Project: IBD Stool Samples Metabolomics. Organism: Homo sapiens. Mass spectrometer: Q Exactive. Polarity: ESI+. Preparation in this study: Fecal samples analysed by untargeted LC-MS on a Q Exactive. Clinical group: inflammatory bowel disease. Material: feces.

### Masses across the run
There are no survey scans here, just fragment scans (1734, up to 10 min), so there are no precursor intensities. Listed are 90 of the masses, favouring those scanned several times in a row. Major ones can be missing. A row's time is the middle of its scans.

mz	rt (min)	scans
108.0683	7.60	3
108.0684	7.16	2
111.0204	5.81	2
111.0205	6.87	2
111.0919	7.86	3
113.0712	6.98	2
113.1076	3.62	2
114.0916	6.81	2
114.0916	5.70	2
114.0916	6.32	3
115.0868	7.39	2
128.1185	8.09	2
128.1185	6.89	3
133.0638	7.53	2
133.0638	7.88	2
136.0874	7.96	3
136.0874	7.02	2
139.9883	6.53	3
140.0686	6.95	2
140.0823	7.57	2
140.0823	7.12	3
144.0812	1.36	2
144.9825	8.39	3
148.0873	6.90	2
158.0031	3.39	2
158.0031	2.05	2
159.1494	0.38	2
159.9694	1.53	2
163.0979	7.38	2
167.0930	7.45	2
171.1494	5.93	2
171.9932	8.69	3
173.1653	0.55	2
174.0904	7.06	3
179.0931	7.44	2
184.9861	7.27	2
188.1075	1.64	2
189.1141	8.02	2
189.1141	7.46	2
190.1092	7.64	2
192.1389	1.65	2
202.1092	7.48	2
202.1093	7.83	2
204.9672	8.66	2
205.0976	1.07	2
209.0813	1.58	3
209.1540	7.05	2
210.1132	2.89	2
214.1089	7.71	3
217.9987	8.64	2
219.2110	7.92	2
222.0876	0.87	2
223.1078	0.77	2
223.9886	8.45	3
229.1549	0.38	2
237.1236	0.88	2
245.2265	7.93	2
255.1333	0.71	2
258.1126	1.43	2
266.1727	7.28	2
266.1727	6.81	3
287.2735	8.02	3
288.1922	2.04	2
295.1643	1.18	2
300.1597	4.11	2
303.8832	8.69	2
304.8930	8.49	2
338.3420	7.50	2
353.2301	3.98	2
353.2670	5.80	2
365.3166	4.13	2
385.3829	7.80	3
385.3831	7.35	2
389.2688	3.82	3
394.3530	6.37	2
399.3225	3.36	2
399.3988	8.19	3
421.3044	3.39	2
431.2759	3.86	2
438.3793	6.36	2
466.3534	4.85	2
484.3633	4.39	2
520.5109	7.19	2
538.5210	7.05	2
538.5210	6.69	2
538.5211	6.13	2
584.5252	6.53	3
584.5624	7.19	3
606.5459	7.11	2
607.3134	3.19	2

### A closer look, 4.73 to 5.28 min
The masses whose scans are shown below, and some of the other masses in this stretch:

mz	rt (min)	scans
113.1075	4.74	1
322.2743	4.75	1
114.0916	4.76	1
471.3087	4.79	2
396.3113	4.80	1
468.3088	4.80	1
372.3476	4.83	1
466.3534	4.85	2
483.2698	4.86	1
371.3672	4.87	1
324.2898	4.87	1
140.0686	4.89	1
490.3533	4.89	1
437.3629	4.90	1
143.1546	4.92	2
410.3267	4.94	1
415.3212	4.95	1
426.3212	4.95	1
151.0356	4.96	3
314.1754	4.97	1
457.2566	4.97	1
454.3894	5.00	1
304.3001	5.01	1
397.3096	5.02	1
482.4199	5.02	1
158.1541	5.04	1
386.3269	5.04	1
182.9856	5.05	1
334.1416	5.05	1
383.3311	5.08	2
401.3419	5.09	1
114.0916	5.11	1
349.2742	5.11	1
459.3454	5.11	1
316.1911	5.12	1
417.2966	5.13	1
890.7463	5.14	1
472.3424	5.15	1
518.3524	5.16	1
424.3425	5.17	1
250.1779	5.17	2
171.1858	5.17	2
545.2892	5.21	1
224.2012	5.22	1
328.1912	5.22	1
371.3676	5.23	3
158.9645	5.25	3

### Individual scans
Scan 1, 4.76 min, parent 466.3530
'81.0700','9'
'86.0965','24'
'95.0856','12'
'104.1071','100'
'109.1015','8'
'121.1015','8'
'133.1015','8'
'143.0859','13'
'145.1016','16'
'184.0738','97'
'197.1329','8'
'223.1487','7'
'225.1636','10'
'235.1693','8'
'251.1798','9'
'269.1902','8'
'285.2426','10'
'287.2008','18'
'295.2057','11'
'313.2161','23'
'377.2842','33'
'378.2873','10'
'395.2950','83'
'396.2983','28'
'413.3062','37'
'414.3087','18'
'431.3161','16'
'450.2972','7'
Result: Losses from the precursor: H2O + NH3 to 431.3161. Fragments with one fitting formula: 145.1016 C11H13+, 143.0859 C11H11+, 133.1015 C10H13+, 121.1015 C9H13+, 109.1015 C8H13+, 104.1071 C5H14NO+, 95.0856 C7H11+, 86.0965 C5H12N+, 81.0700 C6H9+. Commonly read as 104.1071 (choline), though other structures fit.

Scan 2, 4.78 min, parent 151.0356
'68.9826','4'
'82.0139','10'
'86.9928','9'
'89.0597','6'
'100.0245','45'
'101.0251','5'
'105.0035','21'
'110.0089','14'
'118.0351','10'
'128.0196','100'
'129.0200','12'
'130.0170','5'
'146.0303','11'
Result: Likely magnesium adduct ion: MgC5H7N2O2+. (p = 0.79)

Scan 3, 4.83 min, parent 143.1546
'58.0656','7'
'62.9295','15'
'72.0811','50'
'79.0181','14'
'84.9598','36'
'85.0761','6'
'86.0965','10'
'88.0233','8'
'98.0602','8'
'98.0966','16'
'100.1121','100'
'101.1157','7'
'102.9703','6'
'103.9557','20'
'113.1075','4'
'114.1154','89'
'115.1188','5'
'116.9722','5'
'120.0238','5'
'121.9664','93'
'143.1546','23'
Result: C8H19N2+; most likely C8H18N2 as [M+H]+. No structure assigned. (p = 0.80).
Fragment ions: 58.0656: C3H8N+ (loss of C5H11N); 72.0811: C4H10N+ (loss of C4H9N); 85.0761: C4H9N2+ (loss of C4H10); 86.0965: C5H12N+ (loss of C3H7N); 98.0966: C6H12N+ (loss of C2H7N); 100.1121: C6H14N+ (loss of C2H5N); 113.1075: C6H13N2+ (loss of C2H6); 143.1546: C8H19N2+ precursor

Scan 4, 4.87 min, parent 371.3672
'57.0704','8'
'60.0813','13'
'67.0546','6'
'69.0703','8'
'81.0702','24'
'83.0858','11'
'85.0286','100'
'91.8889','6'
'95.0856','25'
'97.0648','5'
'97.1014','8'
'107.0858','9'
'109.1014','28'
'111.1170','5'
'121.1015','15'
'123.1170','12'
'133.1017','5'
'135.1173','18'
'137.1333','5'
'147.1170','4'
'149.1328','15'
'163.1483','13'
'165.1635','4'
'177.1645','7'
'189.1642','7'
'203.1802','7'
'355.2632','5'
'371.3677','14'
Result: The ion is C27H47+. (p = 1.00). Class: Steroids and steroid derivatives.
Fragment ions: 57.0704: C4H9+; 67.0546: C5H7+; 69.0703: C5H9+; 81.0702: C6H9+; 83.0858: C6H11+; 95.0856: C7H11+; 97.1014: C7H13+; 107.0858: C8H11+; 109.1014: C8H13+; 111.1170: C8H15+; 121.1015: C9H13+; 123.1170: C9H15+; 133.1017: C10H13+; 135.1173: C10H15+; 137.1333: C10H17+; 147.1170: C11H15+; 149.1328: C11H17+; 163.1483: C12H19+; 165.1635: C12H21+; 177.1645: C13H21+; 189.1642: C14H21+; 203.1802: C15H23+; 371.3677: C27H47+ precursor

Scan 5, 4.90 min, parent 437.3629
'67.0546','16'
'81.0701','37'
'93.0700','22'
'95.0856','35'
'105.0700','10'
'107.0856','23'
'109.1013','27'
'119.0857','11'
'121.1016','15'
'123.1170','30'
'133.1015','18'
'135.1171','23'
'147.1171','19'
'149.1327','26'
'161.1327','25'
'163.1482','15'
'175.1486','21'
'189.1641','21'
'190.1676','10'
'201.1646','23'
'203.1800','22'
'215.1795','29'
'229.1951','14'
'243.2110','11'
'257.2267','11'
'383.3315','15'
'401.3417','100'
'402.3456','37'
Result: C27H49O4+; most likely C27H48O4 as [M+H]+. No structure assigned. (p = 0.97). Class: Steroids and steroid derivatives.
Fragment ions: 67.0546: C5H7+; 81.0701: C6H9+; 93.0700: C7H9+; 95.0856: C7H11+; 105.0700: C8H9+; 107.0856: C8H11+; 109.1013: C8H13+; 119.0857: C9H11+; 121.1016: C9H13+; 123.1170: C9H15+; 133.1015: C10H13+; 135.1171: C10H15+; 147.1171: C11H15+; 149.1327: C11H17+; 161.1327: C12H17+; 163.1482: C12H19+; 175.1486: C13H19+; 189.1641: C14H21+; 201.1646: C15H21+; 203.1800: C15H23+; 215.1795: C16H23+; 229.1951: C17H25+; 383.3315: C27H43O+ (loss of 3 H2O); 401.3417: C27H45O2+ (loss of 2 H2O)

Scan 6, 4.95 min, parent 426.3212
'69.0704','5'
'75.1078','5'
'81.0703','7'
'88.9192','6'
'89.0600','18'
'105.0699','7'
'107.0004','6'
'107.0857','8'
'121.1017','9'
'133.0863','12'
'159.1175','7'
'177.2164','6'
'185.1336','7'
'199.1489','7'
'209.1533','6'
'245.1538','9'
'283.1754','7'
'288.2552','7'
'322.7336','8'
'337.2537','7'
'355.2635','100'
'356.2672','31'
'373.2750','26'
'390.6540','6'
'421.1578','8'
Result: Tentatively cholic acid, CC(CCC(=O)O)C1CCC2C3C(O)CC4CC(O)CCC4(C)C3CC(O)C12C or a related isomer (C24H40O5, [M+NH4]+). (p = 0.58).
Fragment ions: 69.0704: C5H9+; 81.0703: C6H9+; 105.0699: C8H9+; 107.0857: C8H11+; 121.1017: C9H13+; 159.1175: C12H15+; 185.1336: C14H17+; 199.1489: C15H19+; 209.1533: C13H21O2+; 337.2537: C24H33O+; 355.2635: C24H35O2+; 373.2750: C24H37O3+ (loss of 2 H2O + NH3)

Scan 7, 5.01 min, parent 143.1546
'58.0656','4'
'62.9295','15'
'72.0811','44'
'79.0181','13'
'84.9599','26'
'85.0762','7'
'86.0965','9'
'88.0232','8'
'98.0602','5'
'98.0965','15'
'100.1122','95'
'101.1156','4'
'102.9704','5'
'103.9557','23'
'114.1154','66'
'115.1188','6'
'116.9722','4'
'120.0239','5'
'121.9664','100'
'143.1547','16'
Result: C8H19N2+; most likely C8H18N2 as [M+H]+. No structure assigned. (p = 0.81).
Fragment ions: 58.0656: C3H8N+ (loss of C5H11N); 72.0811: C4H10N+ (loss of C4H9N); 85.0762: C4H9N2+ (loss of C4H10); 86.0965: C5H12N+ (loss of C3H7N); 98.0965: C6H12N+ (loss of C2H7N); 100.1122: C6H14N+ (loss of C2H5N); 143.1547: C8H19N2+ precursor

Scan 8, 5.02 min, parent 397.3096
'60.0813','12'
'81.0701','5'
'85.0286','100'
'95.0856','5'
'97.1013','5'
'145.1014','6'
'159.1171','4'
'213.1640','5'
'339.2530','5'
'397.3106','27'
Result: The ion is C27H41O2+. (p = 0.91).
Fragment ions: 81.0701: C6H9+; 85.0286: C4H5O2+; 95.0856: C7H11+; 97.1013: C7H13+; 145.1014: C11H13+; 159.1171: C12H15+; 213.1640: C16H21+; 397.3106: C27H41O2+ precursor

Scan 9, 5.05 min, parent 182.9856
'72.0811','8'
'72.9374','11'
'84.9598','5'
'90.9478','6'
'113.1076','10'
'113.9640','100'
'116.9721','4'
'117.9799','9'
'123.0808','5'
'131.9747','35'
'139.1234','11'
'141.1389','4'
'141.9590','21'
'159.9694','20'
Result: Likely inorganic or metal-containing ion. (p = 0.80)

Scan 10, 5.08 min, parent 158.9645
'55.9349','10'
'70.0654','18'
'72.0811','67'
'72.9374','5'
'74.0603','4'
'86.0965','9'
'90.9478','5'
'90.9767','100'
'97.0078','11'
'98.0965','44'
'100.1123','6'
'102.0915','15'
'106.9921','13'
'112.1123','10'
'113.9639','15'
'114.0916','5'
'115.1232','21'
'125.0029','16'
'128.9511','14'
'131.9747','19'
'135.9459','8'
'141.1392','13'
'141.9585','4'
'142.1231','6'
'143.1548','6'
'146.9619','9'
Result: Not annotated.

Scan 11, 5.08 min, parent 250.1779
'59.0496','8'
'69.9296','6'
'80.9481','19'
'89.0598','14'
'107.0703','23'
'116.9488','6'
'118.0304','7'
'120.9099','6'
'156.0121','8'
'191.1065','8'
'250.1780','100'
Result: The ion is C13H25NNaO2+. Another ion of the same compound would help confirm this.

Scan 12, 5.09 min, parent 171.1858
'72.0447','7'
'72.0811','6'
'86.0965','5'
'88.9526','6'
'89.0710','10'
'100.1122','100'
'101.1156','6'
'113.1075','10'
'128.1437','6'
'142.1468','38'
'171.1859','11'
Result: C10H23N2+; most likely C10H22N2 as [M+H]+. No structure assigned. (p = 0.88).
Fragment ions: 72.0811: C4H10N+ (loss of C6H13N); 86.0965: C5H12N+ (loss of C5H11N); 100.1122: C6H14N+ (loss of C4H9N); 113.1075: C6H13N2+ (loss of C4H10); 128.1437: C8H18N+ (loss of C2H5N); 171.1859: C10H23N2+ precursor
Ranked candidates for C10H22N2 [M+H]+: N,N,N',N'-tetraethylethene-1,2-diamine, CCN(C=CN(CC)CC)CC (17%); something else (83%)

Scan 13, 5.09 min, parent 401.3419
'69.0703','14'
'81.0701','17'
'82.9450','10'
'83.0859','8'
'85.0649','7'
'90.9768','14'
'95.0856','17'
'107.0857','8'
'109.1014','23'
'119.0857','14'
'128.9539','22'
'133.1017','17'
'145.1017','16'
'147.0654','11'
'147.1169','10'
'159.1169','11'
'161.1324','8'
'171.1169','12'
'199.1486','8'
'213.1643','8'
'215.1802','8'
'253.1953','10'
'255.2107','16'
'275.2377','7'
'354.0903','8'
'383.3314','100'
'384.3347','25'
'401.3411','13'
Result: The ion is C27H45O2+. (p = 0.99). Class: Steroids and steroid derivatives.
Fragment ions: 69.0703: C5H9+; 81.0701: C6H9+; 83.0859: C6H11+; 85.0649: C5H9O+; 95.0856: C7H11+; 107.0857: C8H11+; 109.1014: C8H13+; 119.0857: C9H11+; 133.1017: C10H13+; 145.1017: C11H13+; 147.1169: C11H15+; 159.1169: C12H15+; 161.1324: C12H17+; 171.1169: C13H15+; 199.1486: C15H19+; 213.1643: C16H21+; 215.1802: C16H23+; 255.2107: C19H27+; 275.2377: C19H31O+; 383.3314: C27H43O+ (loss of H2O); 401.3411: C27H45O2+ precursor

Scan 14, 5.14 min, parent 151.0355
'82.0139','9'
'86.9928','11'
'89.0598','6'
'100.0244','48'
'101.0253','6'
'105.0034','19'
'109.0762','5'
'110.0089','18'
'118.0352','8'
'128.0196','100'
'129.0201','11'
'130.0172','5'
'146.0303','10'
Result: Likely magnesium adduct ion: MgC5H7N2O2+. (p = 0.79)

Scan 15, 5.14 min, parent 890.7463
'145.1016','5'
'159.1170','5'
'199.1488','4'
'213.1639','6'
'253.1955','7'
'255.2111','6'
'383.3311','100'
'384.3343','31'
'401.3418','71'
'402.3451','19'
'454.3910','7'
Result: Tentatively 5beta-cholestane-3alpha,7alpha,12alpha,26-tetrol, CC(CO)CCCC(C)C1CCC2C3C(O)CC4CC(O)CCC4(C)C3CC(O)C12C or a related isomer (C27H48O4, [2M+NH4]+). (p = 0.51). Class: Steroids and steroid derivatives. Another ion of the same compound would help confirm this.
Fragment ions: 145.1016: C11H13+; 159.1170: C12H15+; 199.1488: C15H19+; 213.1639: C16H21+; 253.1955: C19H25+; 255.2111: C19H27+; 383.3311: C27H43O+; 401.3418: C27H45O2+; 454.3910: C27H52NO4+

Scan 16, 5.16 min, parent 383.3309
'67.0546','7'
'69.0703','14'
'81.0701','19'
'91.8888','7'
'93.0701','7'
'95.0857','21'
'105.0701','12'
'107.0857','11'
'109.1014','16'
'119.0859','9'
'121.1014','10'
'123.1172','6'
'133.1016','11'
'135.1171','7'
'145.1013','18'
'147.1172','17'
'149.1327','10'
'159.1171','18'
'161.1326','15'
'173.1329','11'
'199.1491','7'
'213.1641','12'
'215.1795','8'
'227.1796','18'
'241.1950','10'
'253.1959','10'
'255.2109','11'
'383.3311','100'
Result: The ion is C27H43O+. (p = 1.00). Class: Steroids and steroid derivatives.
Fragment ions: 67.0546: C5H7+; 69.0703: C5H9+; 81.0701: C6H9+; 93.0701: C7H9+; 95.0857: C7H11+; 105.0701: C8H9+; 107.0857: C8H11+; 109.1014: C8H13+; 119.0859: C9H11+; 121.1014: C9H13+; 123.1172: C9H15+; 133.1016: C10H13+; 135.1171: C10H15+; 145.1013: C11H13+; 147.1172: C11H15+; 149.1327: C11H17+; 159.1171: C12H15+; 161.1326: C12H17+; 173.1329: C13H17+; 199.1491: C15H19+; 213.1641: C16H21+; 215.1795: C16H23+; 227.1796: C17H23+; 241.1950: C18H25+; 253.1959: C19H25+; 255.2109: C19H27+; 383.3311: C27H43O+ precursor

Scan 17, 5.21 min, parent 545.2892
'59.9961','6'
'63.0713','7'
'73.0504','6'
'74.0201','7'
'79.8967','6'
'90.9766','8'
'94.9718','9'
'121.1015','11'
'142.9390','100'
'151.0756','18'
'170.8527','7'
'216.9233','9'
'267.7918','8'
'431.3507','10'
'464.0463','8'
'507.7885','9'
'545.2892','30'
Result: Fragments with one fitting formula: 151.0756 C9H11O2+, 121.1015 C9H13+.

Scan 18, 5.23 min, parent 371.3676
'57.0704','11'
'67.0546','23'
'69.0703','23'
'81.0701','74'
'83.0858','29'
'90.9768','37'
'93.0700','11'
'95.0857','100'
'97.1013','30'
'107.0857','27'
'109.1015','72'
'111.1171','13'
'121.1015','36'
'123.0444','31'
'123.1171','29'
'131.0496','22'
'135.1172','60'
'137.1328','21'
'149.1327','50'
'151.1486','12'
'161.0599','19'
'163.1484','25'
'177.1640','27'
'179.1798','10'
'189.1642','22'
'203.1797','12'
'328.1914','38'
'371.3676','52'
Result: The ion is C27H47+. (p = 1.00). Class: Steroids and steroid derivatives.
Fragment ions: 57.0704: C4H9+; 67.0546: C5H7+; 69.0703: C5H9+; 81.0701: C6H9+; 83.0858: C6H11+; 93.0700: C7H9+; 95.0857: C7H11+; 97.1013: C7H13+; 107.0857: C8H11+; 109.1015: C8H13+; 111.1171: C8H15+; 121.1015: C9H13+; 123.1171: C9H15+; 135.1172: C10H15+; 137.1328: C10H17+; 149.1327: C11H17+; 151.1486: C11H19+; 163.1484: C12H19+; 177.1640: C13H21+; 179.1798: C13H23+; 189.1642: C14H21+; 203.1797: C15H23+; 371.3676: C27H47+ precursor

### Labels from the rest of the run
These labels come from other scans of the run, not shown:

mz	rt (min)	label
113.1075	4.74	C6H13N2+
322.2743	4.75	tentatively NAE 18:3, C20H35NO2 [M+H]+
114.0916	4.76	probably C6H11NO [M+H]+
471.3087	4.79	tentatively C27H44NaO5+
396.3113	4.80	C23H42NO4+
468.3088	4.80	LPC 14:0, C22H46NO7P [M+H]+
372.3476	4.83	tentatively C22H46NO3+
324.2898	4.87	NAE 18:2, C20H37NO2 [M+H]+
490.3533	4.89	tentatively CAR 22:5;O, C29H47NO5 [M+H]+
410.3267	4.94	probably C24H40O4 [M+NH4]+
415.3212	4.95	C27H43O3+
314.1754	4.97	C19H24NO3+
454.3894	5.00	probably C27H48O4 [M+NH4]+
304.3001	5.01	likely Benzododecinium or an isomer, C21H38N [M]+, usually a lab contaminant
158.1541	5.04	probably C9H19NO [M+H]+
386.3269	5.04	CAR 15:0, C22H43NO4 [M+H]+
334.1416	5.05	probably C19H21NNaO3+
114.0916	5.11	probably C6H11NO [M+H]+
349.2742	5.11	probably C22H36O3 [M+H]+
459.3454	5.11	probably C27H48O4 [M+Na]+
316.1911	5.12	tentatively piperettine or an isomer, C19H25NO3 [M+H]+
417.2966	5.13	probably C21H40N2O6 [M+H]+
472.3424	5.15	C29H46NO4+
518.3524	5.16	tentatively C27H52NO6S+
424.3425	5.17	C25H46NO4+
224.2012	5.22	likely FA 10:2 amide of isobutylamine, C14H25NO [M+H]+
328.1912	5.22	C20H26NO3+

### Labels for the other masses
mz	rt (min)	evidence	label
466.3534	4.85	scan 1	unknown
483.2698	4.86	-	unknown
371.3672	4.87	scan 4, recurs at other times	C27H47+ (perhaps background, or a peak's tail)
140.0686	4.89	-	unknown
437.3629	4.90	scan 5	probably C27H48O4 [M+H]+
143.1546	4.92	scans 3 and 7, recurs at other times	probably C8H18N2 [M+H]+ (perhaps background, or a peak's tail)
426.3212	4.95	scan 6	tentatively cholic acid or an isomer, C24H40O5 [M+NH4]+
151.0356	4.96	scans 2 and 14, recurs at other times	probably a magnesium adduct ion (perhaps background, or a peak's tail)
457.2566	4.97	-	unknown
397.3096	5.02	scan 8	C27H41O2+
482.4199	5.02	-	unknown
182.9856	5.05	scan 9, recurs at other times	probably an inorganic or metal-containing ion (perhaps background, or a peak's tail)
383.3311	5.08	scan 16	C27H43O+
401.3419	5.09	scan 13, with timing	probably [M+H-2H2O]+ of the molecule that gives 890.7463 (C27H48O4)
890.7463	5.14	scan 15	tentatively 5beta-cholestane-3alpha,7alpha,12alpha,26-tetrol or an isomer, C27H48O4 [2M+NH4]+
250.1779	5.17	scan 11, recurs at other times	probably C13H25NNaO2+ (perhaps background, or a peak's tail)
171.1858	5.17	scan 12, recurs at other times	probably C10H22N2 [M+H]+ (perhaps background, or a peak's tail)
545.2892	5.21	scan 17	unknown
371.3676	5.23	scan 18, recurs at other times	C27H47+ (perhaps background, or a peak's tail)
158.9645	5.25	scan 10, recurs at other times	unknown (perhaps background, or a peak's tail)

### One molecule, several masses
- At 5.14 min, 2 masses probably come from one molecule, tentatively 5beta-cholestane-3alpha,7alpha,12alpha,26-tetrol or an isomer (C27H48O4): 890.7463 [2M+NH4]+ and 401.3419 [M+H-2H2O]+.